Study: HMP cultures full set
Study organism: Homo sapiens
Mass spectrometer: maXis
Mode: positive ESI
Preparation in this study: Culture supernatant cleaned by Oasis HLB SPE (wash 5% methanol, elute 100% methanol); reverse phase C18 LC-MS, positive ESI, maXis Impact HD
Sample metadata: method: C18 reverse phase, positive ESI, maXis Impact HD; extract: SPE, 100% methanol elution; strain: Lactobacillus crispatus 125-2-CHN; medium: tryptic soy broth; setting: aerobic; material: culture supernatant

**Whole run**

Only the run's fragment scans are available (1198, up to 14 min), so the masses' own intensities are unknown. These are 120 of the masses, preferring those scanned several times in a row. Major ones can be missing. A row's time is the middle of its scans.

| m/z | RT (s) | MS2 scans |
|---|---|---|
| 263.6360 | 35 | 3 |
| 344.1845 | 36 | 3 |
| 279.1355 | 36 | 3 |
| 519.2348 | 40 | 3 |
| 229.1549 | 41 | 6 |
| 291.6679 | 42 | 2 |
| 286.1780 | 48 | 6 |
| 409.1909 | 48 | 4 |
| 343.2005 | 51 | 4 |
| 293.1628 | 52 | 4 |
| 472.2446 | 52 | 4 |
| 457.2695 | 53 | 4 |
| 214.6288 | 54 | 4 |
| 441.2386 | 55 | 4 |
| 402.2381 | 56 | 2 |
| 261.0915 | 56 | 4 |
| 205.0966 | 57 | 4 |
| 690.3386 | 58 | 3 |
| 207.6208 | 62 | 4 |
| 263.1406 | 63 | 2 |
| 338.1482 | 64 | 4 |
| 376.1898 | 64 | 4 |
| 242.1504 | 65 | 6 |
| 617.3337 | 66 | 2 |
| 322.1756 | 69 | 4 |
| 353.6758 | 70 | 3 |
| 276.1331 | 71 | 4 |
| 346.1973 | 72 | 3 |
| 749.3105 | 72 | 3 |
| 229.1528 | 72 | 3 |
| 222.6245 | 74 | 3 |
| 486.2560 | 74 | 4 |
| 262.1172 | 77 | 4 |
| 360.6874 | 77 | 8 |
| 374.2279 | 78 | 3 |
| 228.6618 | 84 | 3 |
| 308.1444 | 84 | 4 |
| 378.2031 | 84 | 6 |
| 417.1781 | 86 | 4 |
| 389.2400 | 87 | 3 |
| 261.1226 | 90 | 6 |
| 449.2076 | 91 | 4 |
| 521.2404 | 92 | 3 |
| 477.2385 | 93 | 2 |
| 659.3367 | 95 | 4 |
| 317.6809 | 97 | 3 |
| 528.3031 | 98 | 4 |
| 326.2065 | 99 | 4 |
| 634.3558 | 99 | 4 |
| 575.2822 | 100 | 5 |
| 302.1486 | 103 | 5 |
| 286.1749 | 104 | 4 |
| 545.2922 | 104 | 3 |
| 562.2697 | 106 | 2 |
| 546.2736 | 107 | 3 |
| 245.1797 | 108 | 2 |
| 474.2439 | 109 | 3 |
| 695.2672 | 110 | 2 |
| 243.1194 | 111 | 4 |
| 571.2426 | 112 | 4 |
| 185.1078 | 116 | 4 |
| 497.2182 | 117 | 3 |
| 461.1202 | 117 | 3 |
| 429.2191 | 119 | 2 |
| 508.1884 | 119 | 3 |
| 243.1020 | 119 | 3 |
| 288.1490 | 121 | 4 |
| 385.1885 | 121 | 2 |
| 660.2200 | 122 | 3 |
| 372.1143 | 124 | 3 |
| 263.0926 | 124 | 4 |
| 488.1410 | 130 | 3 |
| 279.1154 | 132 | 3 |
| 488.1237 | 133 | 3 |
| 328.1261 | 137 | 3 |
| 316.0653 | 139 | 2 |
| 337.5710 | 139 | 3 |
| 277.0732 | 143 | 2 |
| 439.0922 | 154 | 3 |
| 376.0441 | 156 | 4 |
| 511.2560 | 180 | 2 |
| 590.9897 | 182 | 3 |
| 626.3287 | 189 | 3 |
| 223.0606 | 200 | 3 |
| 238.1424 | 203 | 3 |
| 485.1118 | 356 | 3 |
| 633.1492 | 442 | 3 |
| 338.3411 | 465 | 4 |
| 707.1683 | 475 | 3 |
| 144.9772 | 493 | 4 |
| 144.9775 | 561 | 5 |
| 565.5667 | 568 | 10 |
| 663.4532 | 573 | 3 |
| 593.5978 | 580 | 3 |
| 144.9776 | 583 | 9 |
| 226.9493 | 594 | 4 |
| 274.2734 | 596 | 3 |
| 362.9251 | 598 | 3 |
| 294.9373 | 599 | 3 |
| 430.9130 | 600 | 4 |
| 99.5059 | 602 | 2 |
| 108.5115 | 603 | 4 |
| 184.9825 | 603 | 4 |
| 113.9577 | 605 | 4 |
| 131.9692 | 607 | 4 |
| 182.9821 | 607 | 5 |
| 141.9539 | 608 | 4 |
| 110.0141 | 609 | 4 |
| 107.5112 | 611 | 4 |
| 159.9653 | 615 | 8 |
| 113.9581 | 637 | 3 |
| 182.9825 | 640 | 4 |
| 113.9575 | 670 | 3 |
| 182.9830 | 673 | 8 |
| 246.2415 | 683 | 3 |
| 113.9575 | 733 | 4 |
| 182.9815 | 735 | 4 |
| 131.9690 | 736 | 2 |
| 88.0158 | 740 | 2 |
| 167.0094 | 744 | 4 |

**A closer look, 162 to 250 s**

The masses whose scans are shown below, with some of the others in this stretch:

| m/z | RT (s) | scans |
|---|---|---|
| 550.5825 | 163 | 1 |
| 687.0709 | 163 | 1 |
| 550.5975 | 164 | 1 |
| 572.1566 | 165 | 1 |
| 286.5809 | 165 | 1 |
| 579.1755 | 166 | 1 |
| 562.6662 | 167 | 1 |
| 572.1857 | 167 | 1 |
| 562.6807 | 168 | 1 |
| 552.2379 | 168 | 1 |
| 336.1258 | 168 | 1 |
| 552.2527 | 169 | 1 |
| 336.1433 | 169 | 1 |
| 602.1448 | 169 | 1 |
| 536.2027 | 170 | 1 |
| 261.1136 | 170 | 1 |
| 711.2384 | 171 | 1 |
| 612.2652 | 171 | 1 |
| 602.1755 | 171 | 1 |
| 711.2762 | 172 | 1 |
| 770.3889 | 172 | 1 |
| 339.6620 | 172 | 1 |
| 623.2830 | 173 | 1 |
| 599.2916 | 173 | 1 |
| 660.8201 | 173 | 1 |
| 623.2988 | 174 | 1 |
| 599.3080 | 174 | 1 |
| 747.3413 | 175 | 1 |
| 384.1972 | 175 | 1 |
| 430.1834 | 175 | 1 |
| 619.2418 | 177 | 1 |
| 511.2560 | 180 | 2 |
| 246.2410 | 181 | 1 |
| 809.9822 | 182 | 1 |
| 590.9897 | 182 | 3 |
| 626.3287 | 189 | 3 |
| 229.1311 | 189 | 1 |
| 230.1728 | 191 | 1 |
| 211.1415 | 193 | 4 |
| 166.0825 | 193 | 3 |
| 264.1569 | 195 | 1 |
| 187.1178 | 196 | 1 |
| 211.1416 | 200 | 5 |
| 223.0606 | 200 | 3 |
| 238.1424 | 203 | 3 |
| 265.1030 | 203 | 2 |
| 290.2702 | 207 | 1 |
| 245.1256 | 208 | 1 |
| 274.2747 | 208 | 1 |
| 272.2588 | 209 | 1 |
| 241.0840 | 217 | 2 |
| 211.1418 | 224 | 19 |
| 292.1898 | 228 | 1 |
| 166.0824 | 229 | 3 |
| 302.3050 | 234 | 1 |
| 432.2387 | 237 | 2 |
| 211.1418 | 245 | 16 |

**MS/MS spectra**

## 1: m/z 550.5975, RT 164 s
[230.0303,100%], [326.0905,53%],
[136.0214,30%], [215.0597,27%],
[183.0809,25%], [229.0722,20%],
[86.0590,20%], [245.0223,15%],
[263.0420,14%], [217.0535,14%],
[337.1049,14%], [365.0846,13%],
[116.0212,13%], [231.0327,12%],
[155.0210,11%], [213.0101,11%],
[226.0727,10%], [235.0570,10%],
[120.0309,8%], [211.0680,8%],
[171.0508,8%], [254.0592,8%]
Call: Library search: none. Formula: undetermined. Low-mass fragments fit 86.0590 C4H8NO+.

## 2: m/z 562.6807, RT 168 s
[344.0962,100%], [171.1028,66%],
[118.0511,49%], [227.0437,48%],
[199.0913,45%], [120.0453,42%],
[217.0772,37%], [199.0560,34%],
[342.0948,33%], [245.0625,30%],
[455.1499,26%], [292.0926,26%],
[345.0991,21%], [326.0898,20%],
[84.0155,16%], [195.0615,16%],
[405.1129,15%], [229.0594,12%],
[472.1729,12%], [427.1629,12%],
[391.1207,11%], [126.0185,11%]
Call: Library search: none. Formula: undetermined. Low-mass fragments fit 126.0185 C5H4NO3+.

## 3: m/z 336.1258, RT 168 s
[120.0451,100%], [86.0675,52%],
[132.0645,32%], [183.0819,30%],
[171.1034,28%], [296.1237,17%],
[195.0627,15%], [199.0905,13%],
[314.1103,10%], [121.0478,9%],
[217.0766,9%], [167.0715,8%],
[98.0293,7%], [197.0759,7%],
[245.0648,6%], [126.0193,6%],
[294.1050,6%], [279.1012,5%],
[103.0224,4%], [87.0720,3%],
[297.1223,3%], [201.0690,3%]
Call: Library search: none. Formula: undetermined. Low-mass fragments fit 132.0645 C5H10NO3+, 126.0193 C5H4NO3+.

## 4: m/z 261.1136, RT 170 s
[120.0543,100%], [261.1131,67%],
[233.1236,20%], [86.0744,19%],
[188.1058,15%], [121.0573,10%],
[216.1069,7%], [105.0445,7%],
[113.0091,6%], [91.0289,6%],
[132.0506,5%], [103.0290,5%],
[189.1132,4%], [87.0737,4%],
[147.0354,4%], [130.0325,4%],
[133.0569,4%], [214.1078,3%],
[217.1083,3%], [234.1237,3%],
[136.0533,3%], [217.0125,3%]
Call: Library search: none. Formula candidates: C16H13N4+ 0.10.

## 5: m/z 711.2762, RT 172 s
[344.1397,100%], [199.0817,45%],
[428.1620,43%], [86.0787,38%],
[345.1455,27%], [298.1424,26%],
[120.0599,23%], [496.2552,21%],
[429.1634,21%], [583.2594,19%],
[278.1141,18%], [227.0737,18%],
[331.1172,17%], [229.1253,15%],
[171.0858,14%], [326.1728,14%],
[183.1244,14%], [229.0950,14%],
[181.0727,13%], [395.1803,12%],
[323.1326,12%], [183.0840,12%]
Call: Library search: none. Formula: undetermined.

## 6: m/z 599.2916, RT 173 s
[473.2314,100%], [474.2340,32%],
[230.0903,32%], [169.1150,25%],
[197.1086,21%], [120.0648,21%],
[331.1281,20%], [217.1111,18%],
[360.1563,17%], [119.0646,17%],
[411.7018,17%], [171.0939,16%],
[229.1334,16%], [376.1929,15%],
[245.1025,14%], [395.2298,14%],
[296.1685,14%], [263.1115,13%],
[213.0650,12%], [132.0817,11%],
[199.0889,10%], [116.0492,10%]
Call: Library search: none. Formula: undetermined. Low-mass fragments fit 120.0648 C4H10NO3+, 116.0492 C8H6N+.

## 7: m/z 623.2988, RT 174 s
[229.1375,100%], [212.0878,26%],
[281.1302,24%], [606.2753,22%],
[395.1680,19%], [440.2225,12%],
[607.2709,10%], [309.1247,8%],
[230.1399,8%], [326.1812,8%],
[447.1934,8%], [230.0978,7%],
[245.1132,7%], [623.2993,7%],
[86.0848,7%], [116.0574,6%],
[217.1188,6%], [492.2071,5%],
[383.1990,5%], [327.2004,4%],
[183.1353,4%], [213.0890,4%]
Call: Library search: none. Formula candidates: C31H47N2O9S+ 0.13.

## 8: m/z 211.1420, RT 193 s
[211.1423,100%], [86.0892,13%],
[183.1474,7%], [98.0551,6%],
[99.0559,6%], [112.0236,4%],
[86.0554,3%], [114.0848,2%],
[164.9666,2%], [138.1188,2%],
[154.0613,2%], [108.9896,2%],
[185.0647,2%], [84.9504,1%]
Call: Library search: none. Formula: undetermined. Neutral losses: CO to 183.1474.

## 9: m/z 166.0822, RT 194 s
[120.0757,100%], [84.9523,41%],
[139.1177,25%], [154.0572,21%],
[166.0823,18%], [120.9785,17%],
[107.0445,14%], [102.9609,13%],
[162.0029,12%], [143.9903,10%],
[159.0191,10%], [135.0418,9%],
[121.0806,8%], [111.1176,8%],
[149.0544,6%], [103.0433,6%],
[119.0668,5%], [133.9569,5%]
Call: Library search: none. Formula: undetermined. Neutral losses: CH2O2 to 120.0757.

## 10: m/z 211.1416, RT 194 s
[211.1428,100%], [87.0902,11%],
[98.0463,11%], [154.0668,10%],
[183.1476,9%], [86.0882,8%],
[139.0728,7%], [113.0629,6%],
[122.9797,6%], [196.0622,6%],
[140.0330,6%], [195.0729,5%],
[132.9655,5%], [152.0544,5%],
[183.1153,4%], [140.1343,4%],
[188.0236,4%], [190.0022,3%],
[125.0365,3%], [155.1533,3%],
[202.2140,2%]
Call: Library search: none. Formula: undetermined. Low-mass fragments fit 155.1533 C9H19N2+, 87.0902 C4H11N2+.

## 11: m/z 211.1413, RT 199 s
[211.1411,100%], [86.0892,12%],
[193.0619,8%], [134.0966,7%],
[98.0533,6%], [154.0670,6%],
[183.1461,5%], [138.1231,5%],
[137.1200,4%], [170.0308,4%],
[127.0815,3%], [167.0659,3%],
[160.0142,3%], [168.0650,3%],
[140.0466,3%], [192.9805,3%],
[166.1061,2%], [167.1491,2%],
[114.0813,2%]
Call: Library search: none. Formula: undetermined. Neutral losses: CO to 183.1461.

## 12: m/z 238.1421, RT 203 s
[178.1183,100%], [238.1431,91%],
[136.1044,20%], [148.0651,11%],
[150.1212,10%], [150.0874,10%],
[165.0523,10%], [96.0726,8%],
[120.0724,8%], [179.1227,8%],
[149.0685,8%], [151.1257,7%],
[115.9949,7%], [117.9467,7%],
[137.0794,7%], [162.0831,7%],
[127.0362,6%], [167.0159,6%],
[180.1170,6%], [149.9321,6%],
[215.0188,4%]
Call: Ion formula C13H20NO3+; adduct and structure open. This scan alone may not settle the call. Some main peaks are unassigned, so the spectrum may be mixed.

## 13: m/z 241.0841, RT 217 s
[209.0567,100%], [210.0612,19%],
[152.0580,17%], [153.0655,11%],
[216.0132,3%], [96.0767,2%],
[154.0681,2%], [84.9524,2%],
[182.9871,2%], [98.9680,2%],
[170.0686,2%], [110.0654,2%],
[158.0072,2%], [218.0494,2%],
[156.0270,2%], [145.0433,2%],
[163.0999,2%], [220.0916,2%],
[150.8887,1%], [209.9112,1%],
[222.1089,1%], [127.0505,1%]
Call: Ion formula C15H13O3+; adduct and structure open. This scan alone may not settle the call. Some main peaks are unassigned, so the spectrum may be mixed.

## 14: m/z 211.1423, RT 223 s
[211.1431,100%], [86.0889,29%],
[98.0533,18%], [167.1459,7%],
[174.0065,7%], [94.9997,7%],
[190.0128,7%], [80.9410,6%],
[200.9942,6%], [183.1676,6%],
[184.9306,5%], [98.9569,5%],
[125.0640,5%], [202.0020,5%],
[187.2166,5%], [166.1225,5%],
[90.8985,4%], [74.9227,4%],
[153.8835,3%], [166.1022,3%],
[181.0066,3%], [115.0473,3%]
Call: Ion formula C11H19N2O2+; adduct and structure open. This scan alone may not settle the call.

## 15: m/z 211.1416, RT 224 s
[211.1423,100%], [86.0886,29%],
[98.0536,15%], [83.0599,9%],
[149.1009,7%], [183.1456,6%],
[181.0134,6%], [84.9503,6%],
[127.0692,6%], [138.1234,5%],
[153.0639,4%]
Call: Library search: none. Formula: undetermined. Neutral losses: CO to 183.1456.

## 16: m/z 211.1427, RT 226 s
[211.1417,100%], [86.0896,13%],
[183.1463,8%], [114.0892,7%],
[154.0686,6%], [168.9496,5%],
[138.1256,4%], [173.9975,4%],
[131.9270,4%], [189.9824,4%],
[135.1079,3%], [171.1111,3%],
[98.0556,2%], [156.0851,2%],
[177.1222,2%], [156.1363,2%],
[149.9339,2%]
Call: Best ion formula, uncertain: C11H19N2O2+.

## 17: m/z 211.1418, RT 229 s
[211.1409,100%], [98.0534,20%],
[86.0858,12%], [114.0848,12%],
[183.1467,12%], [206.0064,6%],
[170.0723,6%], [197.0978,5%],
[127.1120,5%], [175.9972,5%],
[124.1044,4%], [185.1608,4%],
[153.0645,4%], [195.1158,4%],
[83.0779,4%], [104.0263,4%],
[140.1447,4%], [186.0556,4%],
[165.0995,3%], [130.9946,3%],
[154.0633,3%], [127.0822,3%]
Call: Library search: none. Formula: undetermined. Neutral losses: CO to 183.1467, C2H6O to 165.0995. Low-mass fragments fit 127.1120 C8H15O+.

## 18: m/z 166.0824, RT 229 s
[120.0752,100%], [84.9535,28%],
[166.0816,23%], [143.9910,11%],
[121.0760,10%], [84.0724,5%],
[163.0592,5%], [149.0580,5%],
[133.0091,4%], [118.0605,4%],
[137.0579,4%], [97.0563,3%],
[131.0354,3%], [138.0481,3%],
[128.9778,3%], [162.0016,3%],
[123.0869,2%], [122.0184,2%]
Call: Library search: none. Formula candidates: C4H12N3O4+ 0.61. Top candidate: [M+H]+ of C4H11N3O4.

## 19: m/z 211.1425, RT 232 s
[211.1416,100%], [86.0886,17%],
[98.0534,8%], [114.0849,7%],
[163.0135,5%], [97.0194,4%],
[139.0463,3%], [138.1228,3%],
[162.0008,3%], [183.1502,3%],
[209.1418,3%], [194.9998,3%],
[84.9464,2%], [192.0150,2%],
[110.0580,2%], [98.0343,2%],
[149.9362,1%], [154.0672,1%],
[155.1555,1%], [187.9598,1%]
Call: Ion formula C11H19N2O2+; adduct and structure open. This scan alone may not settle the call.

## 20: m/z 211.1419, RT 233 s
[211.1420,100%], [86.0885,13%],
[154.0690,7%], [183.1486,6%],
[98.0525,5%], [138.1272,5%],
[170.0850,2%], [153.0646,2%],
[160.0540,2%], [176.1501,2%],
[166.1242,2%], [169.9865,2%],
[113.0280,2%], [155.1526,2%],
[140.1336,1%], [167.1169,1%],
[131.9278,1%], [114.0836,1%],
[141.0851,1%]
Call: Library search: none. Formula: undetermined. Low-mass fragments fit 155.1526 C9H19N2+, 138.1272 C9H16N+.

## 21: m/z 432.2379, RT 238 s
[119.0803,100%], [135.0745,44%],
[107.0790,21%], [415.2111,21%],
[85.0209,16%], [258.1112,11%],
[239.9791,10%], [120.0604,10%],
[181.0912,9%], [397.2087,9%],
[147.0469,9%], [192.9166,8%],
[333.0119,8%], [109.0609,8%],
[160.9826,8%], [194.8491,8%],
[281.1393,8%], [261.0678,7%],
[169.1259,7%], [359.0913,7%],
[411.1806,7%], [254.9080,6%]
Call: Best ion formula, uncertain: C24H34NO6+. This scan alone may not settle the call.

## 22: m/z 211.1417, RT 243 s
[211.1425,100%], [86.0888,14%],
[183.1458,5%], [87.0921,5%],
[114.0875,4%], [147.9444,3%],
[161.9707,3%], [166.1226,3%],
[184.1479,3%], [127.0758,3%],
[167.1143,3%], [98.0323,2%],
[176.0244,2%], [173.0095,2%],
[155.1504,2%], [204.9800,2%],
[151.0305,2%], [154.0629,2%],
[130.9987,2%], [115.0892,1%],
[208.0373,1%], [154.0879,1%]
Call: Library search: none. Formula: undetermined. Neutral losses: CO to 183.1458.

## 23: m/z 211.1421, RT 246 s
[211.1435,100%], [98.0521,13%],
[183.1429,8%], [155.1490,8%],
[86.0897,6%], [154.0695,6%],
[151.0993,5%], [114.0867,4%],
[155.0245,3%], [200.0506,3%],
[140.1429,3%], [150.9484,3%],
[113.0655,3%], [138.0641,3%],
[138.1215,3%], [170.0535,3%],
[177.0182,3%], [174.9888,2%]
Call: Ion formula C11H19N2O2+; adduct and structure open. This scan alone may not settle the call.

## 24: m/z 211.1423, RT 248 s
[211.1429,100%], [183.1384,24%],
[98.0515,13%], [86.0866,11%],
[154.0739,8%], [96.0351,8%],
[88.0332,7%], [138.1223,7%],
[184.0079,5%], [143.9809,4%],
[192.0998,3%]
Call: Ion formula C11H19N2O2+; adduct and structure open. This scan alone may not settle the call.

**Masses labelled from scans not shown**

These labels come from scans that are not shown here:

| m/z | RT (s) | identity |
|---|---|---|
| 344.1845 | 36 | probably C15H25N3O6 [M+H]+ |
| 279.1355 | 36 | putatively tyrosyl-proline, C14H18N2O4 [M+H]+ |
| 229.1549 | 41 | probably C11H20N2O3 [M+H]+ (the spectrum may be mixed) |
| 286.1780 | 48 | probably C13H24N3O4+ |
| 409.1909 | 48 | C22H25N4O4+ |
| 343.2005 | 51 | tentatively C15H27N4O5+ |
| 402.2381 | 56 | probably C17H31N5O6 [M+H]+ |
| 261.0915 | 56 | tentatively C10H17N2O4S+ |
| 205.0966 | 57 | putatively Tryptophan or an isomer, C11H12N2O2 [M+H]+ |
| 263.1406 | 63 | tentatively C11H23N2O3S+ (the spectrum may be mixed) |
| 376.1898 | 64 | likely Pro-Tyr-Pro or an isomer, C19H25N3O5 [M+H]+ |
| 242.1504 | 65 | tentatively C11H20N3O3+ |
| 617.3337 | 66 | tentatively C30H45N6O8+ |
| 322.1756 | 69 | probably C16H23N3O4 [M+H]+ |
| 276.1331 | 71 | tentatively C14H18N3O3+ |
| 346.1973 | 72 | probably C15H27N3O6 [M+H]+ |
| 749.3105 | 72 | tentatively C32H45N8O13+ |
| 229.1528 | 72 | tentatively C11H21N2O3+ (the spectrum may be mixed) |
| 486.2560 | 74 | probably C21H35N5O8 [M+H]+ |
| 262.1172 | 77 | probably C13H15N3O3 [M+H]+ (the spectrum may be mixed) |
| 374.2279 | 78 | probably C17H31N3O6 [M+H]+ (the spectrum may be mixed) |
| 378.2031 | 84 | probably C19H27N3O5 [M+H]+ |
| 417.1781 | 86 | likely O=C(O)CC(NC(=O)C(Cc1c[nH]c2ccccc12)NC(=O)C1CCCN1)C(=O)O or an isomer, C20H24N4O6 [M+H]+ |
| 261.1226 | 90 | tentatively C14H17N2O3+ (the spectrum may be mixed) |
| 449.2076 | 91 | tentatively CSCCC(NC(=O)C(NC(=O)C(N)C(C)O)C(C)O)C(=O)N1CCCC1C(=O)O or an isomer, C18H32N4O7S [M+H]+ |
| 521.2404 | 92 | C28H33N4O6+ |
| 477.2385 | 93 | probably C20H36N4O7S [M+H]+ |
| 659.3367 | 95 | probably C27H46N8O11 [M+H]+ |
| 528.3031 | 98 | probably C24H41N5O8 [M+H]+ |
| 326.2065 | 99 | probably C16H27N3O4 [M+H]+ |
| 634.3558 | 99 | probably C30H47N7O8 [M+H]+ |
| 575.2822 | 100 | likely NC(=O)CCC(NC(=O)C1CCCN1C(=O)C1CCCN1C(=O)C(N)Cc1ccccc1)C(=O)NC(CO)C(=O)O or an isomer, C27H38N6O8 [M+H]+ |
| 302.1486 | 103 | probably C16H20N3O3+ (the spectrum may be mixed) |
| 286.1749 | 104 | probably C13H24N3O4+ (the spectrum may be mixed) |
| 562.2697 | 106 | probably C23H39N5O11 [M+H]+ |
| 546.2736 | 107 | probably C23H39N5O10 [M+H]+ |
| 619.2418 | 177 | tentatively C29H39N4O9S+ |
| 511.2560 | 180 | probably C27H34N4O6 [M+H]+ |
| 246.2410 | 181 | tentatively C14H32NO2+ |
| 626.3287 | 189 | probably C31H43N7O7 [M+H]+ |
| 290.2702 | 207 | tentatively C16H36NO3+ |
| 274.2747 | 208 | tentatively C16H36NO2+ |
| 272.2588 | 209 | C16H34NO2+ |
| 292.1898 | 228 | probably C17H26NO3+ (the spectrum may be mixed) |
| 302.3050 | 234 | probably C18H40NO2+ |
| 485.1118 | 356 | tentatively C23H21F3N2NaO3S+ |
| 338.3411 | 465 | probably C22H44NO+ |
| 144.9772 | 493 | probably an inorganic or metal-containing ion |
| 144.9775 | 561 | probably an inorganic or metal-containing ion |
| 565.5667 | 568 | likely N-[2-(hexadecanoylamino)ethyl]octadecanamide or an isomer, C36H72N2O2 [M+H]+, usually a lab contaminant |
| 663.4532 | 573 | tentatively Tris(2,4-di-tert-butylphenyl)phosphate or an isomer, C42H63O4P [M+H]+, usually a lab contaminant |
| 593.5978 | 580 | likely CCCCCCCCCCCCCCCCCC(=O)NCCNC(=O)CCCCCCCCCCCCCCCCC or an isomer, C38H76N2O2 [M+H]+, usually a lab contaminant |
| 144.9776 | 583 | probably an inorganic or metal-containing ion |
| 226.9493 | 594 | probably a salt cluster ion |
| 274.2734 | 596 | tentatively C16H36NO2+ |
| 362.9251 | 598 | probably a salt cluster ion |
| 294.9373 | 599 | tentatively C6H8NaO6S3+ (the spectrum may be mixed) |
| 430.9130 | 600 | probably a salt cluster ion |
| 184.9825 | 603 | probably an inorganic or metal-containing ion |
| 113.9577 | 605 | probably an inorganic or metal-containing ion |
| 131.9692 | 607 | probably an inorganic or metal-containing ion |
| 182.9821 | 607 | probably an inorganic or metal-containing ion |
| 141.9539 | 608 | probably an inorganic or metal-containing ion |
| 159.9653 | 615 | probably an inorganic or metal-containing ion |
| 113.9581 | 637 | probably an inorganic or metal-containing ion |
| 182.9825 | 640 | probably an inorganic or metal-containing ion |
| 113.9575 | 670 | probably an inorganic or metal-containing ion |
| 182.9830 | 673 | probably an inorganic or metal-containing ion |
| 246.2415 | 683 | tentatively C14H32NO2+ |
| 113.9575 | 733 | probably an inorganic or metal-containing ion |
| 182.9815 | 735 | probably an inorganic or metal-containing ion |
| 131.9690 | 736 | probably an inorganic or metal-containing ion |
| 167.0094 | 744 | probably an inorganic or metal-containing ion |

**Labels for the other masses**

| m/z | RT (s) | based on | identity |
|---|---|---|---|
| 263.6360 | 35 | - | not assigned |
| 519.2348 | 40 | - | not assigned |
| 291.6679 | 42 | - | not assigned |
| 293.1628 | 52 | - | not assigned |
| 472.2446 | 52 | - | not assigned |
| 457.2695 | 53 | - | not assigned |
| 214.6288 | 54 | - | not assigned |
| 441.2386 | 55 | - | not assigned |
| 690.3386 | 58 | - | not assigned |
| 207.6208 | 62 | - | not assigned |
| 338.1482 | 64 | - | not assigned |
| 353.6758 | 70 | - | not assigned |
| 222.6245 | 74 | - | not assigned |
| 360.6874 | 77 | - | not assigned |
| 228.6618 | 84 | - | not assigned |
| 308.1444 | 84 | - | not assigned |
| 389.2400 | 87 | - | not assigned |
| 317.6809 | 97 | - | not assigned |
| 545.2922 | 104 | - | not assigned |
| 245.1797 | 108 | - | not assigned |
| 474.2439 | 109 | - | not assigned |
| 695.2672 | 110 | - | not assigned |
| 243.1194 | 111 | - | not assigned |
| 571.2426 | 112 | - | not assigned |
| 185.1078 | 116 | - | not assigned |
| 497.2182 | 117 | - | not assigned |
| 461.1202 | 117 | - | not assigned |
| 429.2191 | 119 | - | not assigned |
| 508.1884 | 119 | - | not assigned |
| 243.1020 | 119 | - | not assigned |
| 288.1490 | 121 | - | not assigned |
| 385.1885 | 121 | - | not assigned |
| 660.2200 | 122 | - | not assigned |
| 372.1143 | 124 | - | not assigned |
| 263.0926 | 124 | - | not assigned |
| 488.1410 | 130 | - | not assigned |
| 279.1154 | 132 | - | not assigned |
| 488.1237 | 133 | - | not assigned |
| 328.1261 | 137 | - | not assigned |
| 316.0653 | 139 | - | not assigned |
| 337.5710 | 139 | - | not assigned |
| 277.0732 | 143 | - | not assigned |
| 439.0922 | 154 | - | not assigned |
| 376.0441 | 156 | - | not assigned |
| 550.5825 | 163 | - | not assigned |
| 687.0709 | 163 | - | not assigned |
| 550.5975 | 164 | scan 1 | not assigned |
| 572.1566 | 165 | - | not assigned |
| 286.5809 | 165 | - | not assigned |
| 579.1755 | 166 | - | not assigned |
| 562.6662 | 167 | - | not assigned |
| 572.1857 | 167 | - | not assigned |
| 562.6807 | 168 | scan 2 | not assigned |
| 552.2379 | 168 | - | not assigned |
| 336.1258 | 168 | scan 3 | not assigned |
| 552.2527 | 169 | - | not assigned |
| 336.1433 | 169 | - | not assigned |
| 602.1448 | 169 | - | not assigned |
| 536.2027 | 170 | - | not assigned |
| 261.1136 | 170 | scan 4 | not assigned |
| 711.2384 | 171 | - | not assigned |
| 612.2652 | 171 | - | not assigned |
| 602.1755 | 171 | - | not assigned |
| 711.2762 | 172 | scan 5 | not assigned |
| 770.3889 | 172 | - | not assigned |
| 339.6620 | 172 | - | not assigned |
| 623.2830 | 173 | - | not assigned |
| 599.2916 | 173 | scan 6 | not assigned |
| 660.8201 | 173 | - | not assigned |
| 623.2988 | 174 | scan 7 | not assigned |
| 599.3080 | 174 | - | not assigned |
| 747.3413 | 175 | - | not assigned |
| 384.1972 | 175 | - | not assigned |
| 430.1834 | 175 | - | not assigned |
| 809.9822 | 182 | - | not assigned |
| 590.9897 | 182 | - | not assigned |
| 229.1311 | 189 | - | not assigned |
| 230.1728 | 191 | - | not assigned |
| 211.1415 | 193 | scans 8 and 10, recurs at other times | not assigned (perhaps background, or a peak's tail) |
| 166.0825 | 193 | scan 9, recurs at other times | not assigned (perhaps background, or a peak's tail) |
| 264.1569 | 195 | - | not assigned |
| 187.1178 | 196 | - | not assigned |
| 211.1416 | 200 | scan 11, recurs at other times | not assigned (perhaps background, or a peak's tail) |
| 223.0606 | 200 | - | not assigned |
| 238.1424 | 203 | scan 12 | probably C13H20NO3+ (the spectrum may be mixed) |
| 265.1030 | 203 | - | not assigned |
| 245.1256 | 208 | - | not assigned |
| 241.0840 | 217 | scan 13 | probably C15H13O3+ (the spectrum may be mixed) |
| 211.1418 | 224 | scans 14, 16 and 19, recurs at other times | probably C11H19N2O2+ (perhaps background, or a peak's tail) |
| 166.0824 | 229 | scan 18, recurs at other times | not assigned (perhaps background, or a peak's tail) |
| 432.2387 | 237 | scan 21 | tentatively C24H34NO6+ |
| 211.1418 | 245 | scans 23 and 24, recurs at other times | probably C11H19N2O2+ (perhaps background, or a peak's tail) |
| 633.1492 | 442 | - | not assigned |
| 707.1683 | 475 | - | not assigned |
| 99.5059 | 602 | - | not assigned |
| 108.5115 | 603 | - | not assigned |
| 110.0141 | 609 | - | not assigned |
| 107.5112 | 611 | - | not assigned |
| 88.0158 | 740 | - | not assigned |